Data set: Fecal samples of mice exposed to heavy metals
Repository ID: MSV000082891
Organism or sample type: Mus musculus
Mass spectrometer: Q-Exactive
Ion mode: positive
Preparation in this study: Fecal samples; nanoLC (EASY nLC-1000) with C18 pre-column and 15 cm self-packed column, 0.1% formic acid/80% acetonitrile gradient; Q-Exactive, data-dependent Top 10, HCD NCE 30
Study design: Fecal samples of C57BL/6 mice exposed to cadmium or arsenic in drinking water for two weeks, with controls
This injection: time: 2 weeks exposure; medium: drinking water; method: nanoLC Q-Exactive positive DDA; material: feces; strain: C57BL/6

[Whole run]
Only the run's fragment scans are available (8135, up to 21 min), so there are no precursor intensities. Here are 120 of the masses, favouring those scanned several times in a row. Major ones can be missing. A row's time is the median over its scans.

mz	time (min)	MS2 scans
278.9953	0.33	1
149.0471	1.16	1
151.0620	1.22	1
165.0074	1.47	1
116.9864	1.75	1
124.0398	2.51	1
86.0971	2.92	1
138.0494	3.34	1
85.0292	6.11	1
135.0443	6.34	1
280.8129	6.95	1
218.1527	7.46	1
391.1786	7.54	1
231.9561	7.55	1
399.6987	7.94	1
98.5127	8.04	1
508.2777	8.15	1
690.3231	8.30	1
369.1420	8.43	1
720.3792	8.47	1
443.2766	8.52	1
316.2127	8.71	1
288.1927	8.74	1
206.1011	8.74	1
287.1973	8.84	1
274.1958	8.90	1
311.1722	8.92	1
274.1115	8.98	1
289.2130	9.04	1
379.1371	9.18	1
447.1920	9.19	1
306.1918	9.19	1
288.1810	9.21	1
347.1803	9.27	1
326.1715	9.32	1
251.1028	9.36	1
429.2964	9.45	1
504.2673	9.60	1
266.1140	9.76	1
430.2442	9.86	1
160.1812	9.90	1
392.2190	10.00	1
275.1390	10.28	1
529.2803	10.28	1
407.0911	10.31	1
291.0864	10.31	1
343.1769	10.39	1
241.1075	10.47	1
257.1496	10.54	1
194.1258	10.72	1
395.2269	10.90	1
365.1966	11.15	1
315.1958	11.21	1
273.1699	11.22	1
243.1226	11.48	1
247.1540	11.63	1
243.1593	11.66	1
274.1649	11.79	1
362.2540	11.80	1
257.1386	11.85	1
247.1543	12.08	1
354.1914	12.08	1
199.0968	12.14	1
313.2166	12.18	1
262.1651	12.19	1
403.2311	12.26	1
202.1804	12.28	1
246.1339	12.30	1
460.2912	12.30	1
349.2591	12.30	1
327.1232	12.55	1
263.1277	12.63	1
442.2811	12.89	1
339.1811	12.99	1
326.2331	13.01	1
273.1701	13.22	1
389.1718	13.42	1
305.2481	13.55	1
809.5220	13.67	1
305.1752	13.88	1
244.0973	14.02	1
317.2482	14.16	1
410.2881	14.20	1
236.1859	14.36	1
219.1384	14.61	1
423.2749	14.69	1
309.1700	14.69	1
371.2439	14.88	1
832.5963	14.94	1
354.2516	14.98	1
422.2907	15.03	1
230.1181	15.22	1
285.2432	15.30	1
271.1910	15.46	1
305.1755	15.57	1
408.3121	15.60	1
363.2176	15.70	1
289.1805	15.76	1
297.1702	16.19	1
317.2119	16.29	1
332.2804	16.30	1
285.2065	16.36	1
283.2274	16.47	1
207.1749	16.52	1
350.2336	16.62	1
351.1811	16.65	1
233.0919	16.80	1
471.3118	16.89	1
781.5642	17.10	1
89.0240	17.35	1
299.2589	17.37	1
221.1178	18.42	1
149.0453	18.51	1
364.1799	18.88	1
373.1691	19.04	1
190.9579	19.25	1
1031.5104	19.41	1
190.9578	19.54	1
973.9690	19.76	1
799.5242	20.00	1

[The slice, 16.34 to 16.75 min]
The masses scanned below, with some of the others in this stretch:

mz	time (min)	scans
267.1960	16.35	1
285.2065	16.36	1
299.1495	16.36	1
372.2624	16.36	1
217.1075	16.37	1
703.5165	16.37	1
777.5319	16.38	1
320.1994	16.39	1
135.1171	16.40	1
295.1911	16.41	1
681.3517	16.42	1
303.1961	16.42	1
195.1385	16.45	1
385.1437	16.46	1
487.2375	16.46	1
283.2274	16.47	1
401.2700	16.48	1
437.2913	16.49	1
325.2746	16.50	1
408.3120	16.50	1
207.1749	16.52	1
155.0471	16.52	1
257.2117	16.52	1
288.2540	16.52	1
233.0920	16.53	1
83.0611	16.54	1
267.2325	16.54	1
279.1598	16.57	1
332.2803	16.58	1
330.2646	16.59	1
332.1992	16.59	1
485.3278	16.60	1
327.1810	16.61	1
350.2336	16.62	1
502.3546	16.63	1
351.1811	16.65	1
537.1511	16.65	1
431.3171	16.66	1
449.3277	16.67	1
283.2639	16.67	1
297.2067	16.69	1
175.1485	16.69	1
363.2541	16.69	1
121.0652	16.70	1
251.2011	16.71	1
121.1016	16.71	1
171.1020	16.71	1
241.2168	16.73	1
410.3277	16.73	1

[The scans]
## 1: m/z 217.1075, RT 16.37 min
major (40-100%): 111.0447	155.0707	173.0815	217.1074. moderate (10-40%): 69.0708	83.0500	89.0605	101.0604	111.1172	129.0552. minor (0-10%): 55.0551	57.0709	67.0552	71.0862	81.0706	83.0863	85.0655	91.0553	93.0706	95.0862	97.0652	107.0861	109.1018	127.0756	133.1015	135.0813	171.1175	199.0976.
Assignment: [M+H]+ of C10H16O5; best candidate, uncertain: Lactone G (AA-DEG), O=C1CCCCC(=O)OCCOCCO1. Confidence 0.61.
Peak formulas, by exact mass: 55.0551: C4H7+; 69.0708: C5H9+; 83.0500: C5H7O+; 83.0863: C6H11+; 89.0605: C4H9O2+; 101.0604: C5H9O2+; 109.1018: C8H13+; 111.0447: C6H7O2+; 111.1172: C8H15+; 127.0756: C7H11O2+; 129.0552: C6H9O3+; 155.0707: C8H11O3+; 173.0815: C8H13O4+; 199.0976: C10H15O4+; 217.1074: precursor
Ranked candidates for C10H16O5 [M+H]+: Lactone G (AA-DEG), O=C1CCCCC(=O)OCCOCCO1: 61%; not listed: 39%

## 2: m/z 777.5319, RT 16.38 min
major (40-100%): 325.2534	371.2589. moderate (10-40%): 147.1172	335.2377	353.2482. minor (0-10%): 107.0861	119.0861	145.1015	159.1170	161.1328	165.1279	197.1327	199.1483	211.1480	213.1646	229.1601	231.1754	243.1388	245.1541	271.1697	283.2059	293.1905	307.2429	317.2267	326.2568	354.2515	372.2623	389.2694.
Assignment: Ion formula C48H73O8+; adduct and structure open. Confidence 1.00.
Peak formulas, by exact mass: 145.1015: C11H13+; 147.1172: C11H15+; 165.1279: C11H17O+; 307.2429: C23H31+; 325.2534: C23H33O+; 335.2377: C24H31O+; 353.2482: C24H33O2+; 371.2589: C24H35O3+

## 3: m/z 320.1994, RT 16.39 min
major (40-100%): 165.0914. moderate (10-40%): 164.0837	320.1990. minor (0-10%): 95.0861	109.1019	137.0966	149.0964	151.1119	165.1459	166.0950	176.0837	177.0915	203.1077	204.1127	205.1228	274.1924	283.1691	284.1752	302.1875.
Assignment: Ranked ion formulas (unconfirmed): C15H31NO4P+, score 0.88. Top candidate: [M+H]+ of C15H30NO4P.

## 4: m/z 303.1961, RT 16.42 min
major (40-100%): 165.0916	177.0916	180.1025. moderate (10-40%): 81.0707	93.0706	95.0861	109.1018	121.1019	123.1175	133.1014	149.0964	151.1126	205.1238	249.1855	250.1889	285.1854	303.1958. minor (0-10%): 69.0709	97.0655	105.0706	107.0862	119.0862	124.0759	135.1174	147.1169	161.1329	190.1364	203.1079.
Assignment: C19H27O3+; most likely C19H26O3 as [M+H]+. No structure assigned. Confidence 0.80.
Peak formulas, by exact mass: 69.0709: C5H9+; 81.0707: C6H9+; 93.0706: C7H9+; 95.0861: C7H11+; 97.0655: C6H9O+; 105.0706: C8H9+; 107.0862: C8H11+; 109.1018: C8H13+; 119.0862: C9H11+; 121.1019: C9H13+; 123.1175: C9H15+; 133.1014: C10H13+; 135.1174: C10H15+; 147.1169: C11H15+; 149.0964: C10H13O+; 151.1126: C10H15O+; 161.1329: C12H17+; 165.0916: C10H13O2+; 177.0916: C11H13O2+; 203.1079: C13H15O2+; 205.1238: C13H17O2+; 249.1855: C16H25O2+; 285.1854: C19H25O2+; 303.1958: precursor

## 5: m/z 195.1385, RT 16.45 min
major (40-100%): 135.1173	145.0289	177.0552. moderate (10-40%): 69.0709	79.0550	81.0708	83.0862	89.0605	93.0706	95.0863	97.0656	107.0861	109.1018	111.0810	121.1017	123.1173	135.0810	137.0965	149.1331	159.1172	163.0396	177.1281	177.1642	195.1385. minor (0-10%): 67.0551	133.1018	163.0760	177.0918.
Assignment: Ion formula C12H19O2+; adduct and structure open. Confidence 1.00.
Peak formulas, by exact mass: 67.0551: C5H7+; 69.0709: C5H9+; 79.0550: C6H7+; 81.0708: C6H9+; 83.0862: C6H11+; 93.0706: C7H9+; 95.0863: C7H11+; 97.0656: C6H9O+; 107.0861: C8H11+; 109.1018: C8H13+; 111.0810: C7H11O+; 121.1017: C9H13+; 123.1173: C9H15+; 133.1018: C10H13+; 135.0810: C9H11O+; 135.1173: C10H15+; 137.0965: C9H13O+; 149.1331: C11H17+; 159.1172: C12H15+; 177.1281: C12H17O+; 195.1385: precursor

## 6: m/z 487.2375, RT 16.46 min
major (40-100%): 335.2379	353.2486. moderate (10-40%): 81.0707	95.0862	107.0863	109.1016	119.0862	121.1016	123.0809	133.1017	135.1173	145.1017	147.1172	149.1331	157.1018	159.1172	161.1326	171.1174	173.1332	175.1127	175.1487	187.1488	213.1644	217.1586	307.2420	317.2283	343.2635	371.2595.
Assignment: C24H39O8S+; most likely C24H38O8S as [M+H]+. No structure assigned. Confidence 0.83.
Peak formulas, by exact mass: 81.0707: C6H9+; 95.0862: C7H11+; 107.0863: C8H11+; 109.1016: C8H13+; 119.0862: C9H11+; 121.1016: C9H13+; 123.0809: C8H11O+; 133.1017: C10H13+; 135.1173: C10H15+; 145.1017: C11H13+; 147.1172: C11H15+; 149.1331: C11H17+; 157.1018: C12H13+; 159.1172: C12H15+; 161.1326: C12H17+; 171.1174: C13H15+; 173.1332: C13H17+; 175.1127: C12H15O+; 175.1487: C13H19+; 187.1488: C14H19+; 213.1644: C16H21+; 343.2635: C23H35O2+
Ranked candidates for C24H38O8S [M+H]+: CC(CCC(=O)O)C1CCC2C3C(=O)C(O)C4CC(OS(=O)(=O)O)CCC4(C)C3CCC12C (in silico): 6%; CC(CCC(=O)O)C1CCC2C3C(=O)C(OS(=O)(=O)O)C4CC(O)CCC4(C)C3CCC12C (in silico): 4%; not listed: 90%

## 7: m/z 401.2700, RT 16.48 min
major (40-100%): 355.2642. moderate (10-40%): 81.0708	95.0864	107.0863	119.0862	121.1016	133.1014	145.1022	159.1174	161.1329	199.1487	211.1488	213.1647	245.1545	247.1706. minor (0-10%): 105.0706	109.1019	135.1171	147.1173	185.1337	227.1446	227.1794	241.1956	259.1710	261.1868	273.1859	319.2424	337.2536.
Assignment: C25H37O4+; most likely C25H40O6 as [M+H-2H2O]+. No structure assigned. Confidence 0.83.
Peak formulas, by exact mass: 81.0708: C6H9+; 95.0864: C7H11+; 105.0706: C8H9+; 107.0863: C8H11+; 109.1019: C8H13+; 119.0862: C9H11+; 121.1016: C9H13+; 133.1014: C10H13+; 135.1171: C10H15+; 145.1022: C11H13+; 147.1173: C11H15+; 159.1174: C12H15+; 161.1329: C12H17+; 185.1337: C14H17+; 199.1487: C15H19+; 211.1488: C16H19+; 213.1647: C16H21+; 227.1446: C16H19O+; 227.1794: C17H23+; 241.1956: C18H25+; 245.1545: C16H21O2+; 247.1706: C16H23O2+; 259.1710: C17H23O2+; 261.1868: C17H25O2+; 273.1859: C18H25O2+; 319.2424: C24H31+; 337.2536: C24H33O+; 355.2642: C24H35O2+
Ranked candidates for C25H40O6 [M+H-2H2O]+: CC(CCC(=O)O)C1CCC2C3C(O)CC4CC(OC=O)CCC4(C)C3CC(O)C12C (in silico): 13%; not listed: 87%

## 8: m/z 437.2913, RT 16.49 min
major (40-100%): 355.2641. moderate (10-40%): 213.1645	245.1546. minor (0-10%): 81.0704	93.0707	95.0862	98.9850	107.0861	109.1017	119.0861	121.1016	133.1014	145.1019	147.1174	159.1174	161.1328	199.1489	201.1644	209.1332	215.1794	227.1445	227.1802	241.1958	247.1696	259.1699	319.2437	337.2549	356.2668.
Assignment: Elutes with scan 7, and together they fit one molecule, C25H40O6, as [M+H-2H2O]+ there and [M+H]+ here. So this ion is probably C25H41O6+.
Peak formulas, by exact mass: 81.0704: C6H9+; 93.0707: C7H9+; 95.0862: C7H11+; 107.0861: C8H11+; 109.1017: C8H13+; 119.0861: C9H11+; 121.1016: C9H13+; 133.1014: C10H13+; 145.1019: C11H13+; 147.1174: C11H15+; 159.1174: C12H15+; 199.1489: C15H19+; 213.1645: C16H21+; 227.1445: C16H19O+; 227.1802: C17H23+; 241.1958: C18H25+; 245.1546: C16H21O2+; 247.1696: C16H23O2+; 259.1699: C17H23O2+; 319.2437: C24H31+; 337.2549: C24H33O+; 355.2641: C24H35O2+

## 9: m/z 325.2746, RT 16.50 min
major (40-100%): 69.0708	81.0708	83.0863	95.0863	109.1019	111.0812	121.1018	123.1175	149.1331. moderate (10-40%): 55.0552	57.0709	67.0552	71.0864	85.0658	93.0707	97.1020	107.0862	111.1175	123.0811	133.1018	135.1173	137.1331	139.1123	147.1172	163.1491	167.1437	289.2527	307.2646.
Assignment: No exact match. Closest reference: FA 18:1 ([M+H]+ 283.2632), shifted by +42.0106 (+C2H2O). So [M+H]+ of C20H36O3. The link is tentative.
Peak formulas, by exact mass: 55.0552: C4H7+; 57.0709: C4H9+; 67.0552: C5H7+; 69.0708: C5H9+; 71.0864: C5H11+; 81.0708: C6H9+; 83.0863: C6H11+; 85.0658: C5H9O+; 93.0707: C7H9+; 95.0863: C7H11+; 97.1020: C7H13+; 107.0862: C8H11+; 109.1019: C8H13+; 111.0812: C7H11O+; 111.1175: C8H15+; 121.1018: C9H13+; 123.0811: C8H11O+; 123.1175: C9H15+; 133.1018: C10H13+; 135.1173: C10H15+; 137.1331: C10H17+; 139.1123: C9H15O+; 147.1172: C11H15+; 149.1331: C11H17+; 163.1491: C12H19+; 167.1437: C11H19O+; 289.2527: C20H33O+; 307.2646: C20H35O2+

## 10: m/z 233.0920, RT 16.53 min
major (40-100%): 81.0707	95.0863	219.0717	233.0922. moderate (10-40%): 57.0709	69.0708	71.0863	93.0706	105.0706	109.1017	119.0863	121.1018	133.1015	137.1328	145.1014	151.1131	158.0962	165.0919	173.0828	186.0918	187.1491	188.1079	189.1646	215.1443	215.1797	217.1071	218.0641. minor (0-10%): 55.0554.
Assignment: Ion formula C8H19NaO4P+; adduct and structure open. This ion alone may not settle the call. Some main peaks are unassigned, so the spectrum may be mixed.

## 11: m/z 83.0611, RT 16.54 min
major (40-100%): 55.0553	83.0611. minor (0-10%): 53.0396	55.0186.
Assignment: C4H7N2+; most likely C4H6N2 as [M+H]+. No structure assigned.

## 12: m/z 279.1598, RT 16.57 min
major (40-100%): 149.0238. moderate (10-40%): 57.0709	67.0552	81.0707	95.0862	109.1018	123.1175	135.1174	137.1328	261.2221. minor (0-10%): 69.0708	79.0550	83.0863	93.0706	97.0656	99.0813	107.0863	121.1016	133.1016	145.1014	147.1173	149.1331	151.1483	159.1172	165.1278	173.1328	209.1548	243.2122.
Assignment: Tentatively Dibutyl phthalate, CCCCOC(=O)c1ccccc1C(=O)OCCCC or a related isomer (C16H22O4, [M+H]+). Confidence 0.65.
Peak formulas, by exact mass: 57.0709: C4H9+; 67.0552: C5H7+; 69.0708: C5H9+; 79.0550: C6H7+; 81.0707: C6H9+; 83.0863: C6H11+; 93.0706: C7H9+; 95.0862: C7H11+; 107.0863: C8H11+; 109.1018: C8H13+; 121.1016: C9H13+; 123.1175: C9H15+; 133.1016: C10H13+; 135.1174: C10H15+; 137.1328: C10H17+; 147.1173: C11H15+; 149.0238: C8H5O3+; 149.1331: C11H17+; 165.1278: C11H17O+; 173.1328: C13H17+; 209.1548: C13H21O2+

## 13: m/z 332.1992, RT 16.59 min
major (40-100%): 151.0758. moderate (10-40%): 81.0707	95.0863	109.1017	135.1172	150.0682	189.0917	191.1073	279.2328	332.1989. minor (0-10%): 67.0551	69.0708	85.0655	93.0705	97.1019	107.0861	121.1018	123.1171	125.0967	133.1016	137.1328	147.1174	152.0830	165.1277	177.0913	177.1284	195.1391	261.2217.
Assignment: Low-mass fragments fit 147.1174 C11H15+, 137.1328 C10H17+, 135.1172 C10H15+, 125.0967 C8H13O+, 123.1171 C9H15+, 121.1018 C9H13+, 109.1017 C8H13+, 107.0861 C8H11+, 95.0863 C7H11+, 93.0705 C7H9+, 81.0707 C6H9+, 69.0708 C5H9+, 67.0551 C5H7+.

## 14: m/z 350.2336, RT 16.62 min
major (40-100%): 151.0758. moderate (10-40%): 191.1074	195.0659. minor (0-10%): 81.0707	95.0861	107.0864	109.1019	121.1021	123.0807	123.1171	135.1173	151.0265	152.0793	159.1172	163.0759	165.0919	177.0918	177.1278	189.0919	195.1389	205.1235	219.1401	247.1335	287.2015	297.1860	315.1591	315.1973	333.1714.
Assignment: Tentatively 7'-carboxy-gamma-tocotrienol, CC(=CCCC1(C)CCc2cc(O)c(C)c(C)c2O1)CCC(=O)O or a related isomer (C20H28O4, [M+NH4]+). Confidence 0.51.
Peak formulas, by exact mass: 135.1173: C10H15+; 151.0758: C9H11O2+; 177.1278: C12H17O+; 191.1074: C12H15O2+; 195.0659: C10H11O4+; 195.1389: C12H19O2+
Ranked candidates for C20H28O4 [M+NH4]+: 7'-carboxy-gamma-tocotrienol, CC(=CCCC1(C)CCc2cc(O)c(C)c(C)c2O1)CCC(=O)O: 24%; not listed: 76%

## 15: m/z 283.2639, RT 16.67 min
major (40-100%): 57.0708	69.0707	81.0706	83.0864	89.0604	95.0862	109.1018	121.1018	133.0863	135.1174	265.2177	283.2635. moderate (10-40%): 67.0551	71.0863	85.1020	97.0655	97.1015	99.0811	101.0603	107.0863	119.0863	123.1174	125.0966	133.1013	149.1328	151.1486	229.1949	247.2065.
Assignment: C18H35O2+; most likely C18H34O2 as [M+H]+. No structure assigned. Confidence 0.80.
Peak formulas, by exact mass: 57.0708: C4H9+; 67.0551: C5H7+; 69.0707: C5H9+; 71.0863: C5H11+; 81.0706: C6H9+; 83.0864: C6H11+; 85.1020: C6H13+; 95.0862: C7H11+; 97.0655: C6H9O+; 97.1015: C7H13+; 99.0811: C6H11O+; 101.0603: C5H9O2+; 107.0863: C8H11+; 109.1018: C8H13+; 119.0863: C9H11+; 121.1018: C9H13+; 123.1174: C9H15+; 125.0966: C8H13O+; 133.1013: C10H13+; 135.1174: C10H15+; 149.1328: C11H17+; 151.1486: C11H19+; 283.2635: precursor

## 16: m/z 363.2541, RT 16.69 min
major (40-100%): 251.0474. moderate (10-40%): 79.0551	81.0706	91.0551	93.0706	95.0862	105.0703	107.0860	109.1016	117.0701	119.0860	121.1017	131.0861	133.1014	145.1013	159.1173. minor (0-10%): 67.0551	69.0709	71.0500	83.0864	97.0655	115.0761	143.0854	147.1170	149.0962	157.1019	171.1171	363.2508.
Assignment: C22H35O4+; most likely C22H34O4 as [M+H]+. No structure assigned. Confidence 0.74.
Peak formulas, by exact mass: 67.0551: C5H7+; 69.0709: C5H9+; 71.0500: C4H7O+; 79.0551: C6H7+; 81.0706: C6H9+; 83.0864: C6H11+; 91.0551: C7H7+; 93.0706: C7H9+; 95.0862: C7H11+; 97.0655: C6H9O+; 105.0703: C8H9+; 107.0860: C8H11+; 109.1016: C8H13+; 115.0761: C6H11O2+; 117.0701: C9H9+; 119.0860: C9H11+; 121.1017: C9H13+; 131.0861: C10H11+; 133.1014: C10H13+; 143.0854: C11H11+; 145.1013: C11H13+; 147.1170: C11H15+; 149.0962: C10H13O+; 157.1019: C12H13+; 159.1173: C12H15+; 171.1171: C13H15+; 363.2508: precursor

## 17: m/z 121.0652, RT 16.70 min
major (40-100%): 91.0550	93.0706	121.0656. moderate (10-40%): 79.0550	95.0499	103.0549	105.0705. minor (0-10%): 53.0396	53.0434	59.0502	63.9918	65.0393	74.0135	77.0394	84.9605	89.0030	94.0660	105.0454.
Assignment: Ion formula C8H9O+; adduct and structure open. Confidence 1.00.
Peak formulas, by exact mass: 77.0394: C6H5+; 79.0550: C6H7+; 91.0550: C7H7+; 93.0706: C7H9+; 95.0499: C6H7O+; 103.0549: C8H7+; 121.0656: precursor

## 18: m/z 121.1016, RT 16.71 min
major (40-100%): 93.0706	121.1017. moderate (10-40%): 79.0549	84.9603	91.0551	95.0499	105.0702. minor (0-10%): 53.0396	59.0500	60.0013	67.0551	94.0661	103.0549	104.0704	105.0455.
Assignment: Ion formula C9H13+; adduct and structure open. Confidence 1.00.
Peak formulas, by exact mass: 67.0551: C5H7+; 79.0549: C6H7+; 91.0551: C7H7+; 93.0706: C7H9+; 105.0702: C8H9+; 121.1017: precursor
Ranked candidates for C9H14O [M+H-H2O]+: 2-methylocta-3,5,7-trien-2-ol, C=CC=CC=CC(C)(C)O: 6%; nona-3,5,7-trien-2-ol, CC=CC=CC=CC(C)O: 6%; 2,6-dimethylhept-5-en-3-yn-2-ol, CC(C)=CC#CC(C)(C)O: 4%; not listed: 84%

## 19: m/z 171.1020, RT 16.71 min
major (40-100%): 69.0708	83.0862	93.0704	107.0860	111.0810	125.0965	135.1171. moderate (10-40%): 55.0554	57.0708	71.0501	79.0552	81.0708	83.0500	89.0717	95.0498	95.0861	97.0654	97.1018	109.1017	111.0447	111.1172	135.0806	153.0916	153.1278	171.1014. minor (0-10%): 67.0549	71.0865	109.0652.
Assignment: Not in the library, but it fragments like 6-[(2Z)-pent-2-en-1-yl]oxan-2-one (CCC=CCC1CCCC(=O)O1) offset by +1.9793 = +O -CH2. So [M+H]+ of C9H14O3. The scaffold is a hypothesis.
Peak formulas, by exact mass: 55.0554: C4H7+; 67.0549: C5H7+; 69.0708: C5H9+; 71.0501: C4H7O+; 79.0552: C6H7+; 81.0708: C6H9+; 83.0500: C5H7O+; 83.0862: C6H11+; 93.0704: C7H9+; 95.0498: C6H7O+; 95.0861: C7H11+; 97.0654: C6H9O+; 97.1018: C7H13+; 107.0860: C8H11+; 109.0652: C7H9O+; 109.1017: C8H13+; 111.0447: C6H7O2+; 111.0810: C7H11O+; 125.0965: C8H13O+; 135.0806: C9H11O+; 153.0916: C9H13O2+; 171.1014: precursor

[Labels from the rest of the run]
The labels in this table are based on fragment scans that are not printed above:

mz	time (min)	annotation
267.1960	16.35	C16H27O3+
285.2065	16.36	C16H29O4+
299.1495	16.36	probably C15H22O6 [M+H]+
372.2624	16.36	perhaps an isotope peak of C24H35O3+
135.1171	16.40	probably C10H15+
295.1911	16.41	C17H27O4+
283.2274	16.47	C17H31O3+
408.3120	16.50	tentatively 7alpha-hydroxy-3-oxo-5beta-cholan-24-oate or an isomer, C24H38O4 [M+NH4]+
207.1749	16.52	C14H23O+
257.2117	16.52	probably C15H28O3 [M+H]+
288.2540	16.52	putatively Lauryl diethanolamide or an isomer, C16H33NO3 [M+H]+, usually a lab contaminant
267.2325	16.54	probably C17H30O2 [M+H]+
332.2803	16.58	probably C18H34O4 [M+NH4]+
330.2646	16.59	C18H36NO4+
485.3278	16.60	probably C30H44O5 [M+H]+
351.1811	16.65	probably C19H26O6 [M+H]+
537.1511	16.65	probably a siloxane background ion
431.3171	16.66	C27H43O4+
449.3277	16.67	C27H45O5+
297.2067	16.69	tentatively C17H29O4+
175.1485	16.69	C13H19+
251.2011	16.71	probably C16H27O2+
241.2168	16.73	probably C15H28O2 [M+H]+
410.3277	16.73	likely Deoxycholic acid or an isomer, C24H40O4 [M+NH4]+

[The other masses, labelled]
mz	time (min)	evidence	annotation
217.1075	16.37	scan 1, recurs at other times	tentatively Lactone G (AA-DEG), C10H16O5 [M+H]+, usually a lab contaminant (perhaps background, or a peak's tail)
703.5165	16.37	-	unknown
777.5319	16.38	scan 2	C48H73O8+
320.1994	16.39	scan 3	unknown
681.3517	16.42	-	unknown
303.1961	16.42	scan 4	probably C19H26O3 [M+H]+
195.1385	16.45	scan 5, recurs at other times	C12H19O2+ (perhaps background, or a peak's tail)
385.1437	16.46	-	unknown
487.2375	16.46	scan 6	probably C24H38O8S [M+H]+
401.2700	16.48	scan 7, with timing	probably [M+H-2H2O]+ of the molecule that gives 437.2913 (C25H40O6)
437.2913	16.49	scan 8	probably C25H40O6 [M+H]+
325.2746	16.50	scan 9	probably C20H36O3 [M+H]+
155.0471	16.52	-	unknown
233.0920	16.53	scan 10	probably C8H19NaO4P+ (the spectrum may be mixed)
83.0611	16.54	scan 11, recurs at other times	probably C4H6N2 [M+H]+ (perhaps background, or a peak's tail)
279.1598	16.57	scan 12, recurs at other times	tentatively Dibutyl phthalate or an isomer, C16H22O4 [M+H]+, usually a lab contaminant (perhaps background, or a peak's tail)
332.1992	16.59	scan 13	unknown
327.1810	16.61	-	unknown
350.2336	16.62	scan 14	tentatively 7'-carboxy-gamma-tocotrienol or an isomer, C20H28O4 [M+NH4]+
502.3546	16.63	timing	probably [M+NH4]+ of the molecule that gives 485.3278 (C30H44O5)
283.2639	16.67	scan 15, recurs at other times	probably C18H34O2 [M+H]+ (perhaps background, or a peak's tail)
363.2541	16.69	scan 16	probably C22H34O4 [M+H]+
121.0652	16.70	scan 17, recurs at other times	C8H9O+ (perhaps background, or a peak's tail)
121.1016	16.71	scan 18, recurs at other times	C9H13+ (perhaps background, or a peak's tail)
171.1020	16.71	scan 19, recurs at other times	probably C9H14O3 [M+H]+ (perhaps background, or a peak's tail)

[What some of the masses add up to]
- At 16.49 min, 2 masses probably come from one molecule, C25H40O6: 437.2913 [M+H]+ and 401.2700 [M+H-2H2O]+.
- At 16.60 min, 2 masses probably come from one molecule, C30H44O5: 485.3278 [M+H]+ and 502.3546 [M+NH4]+.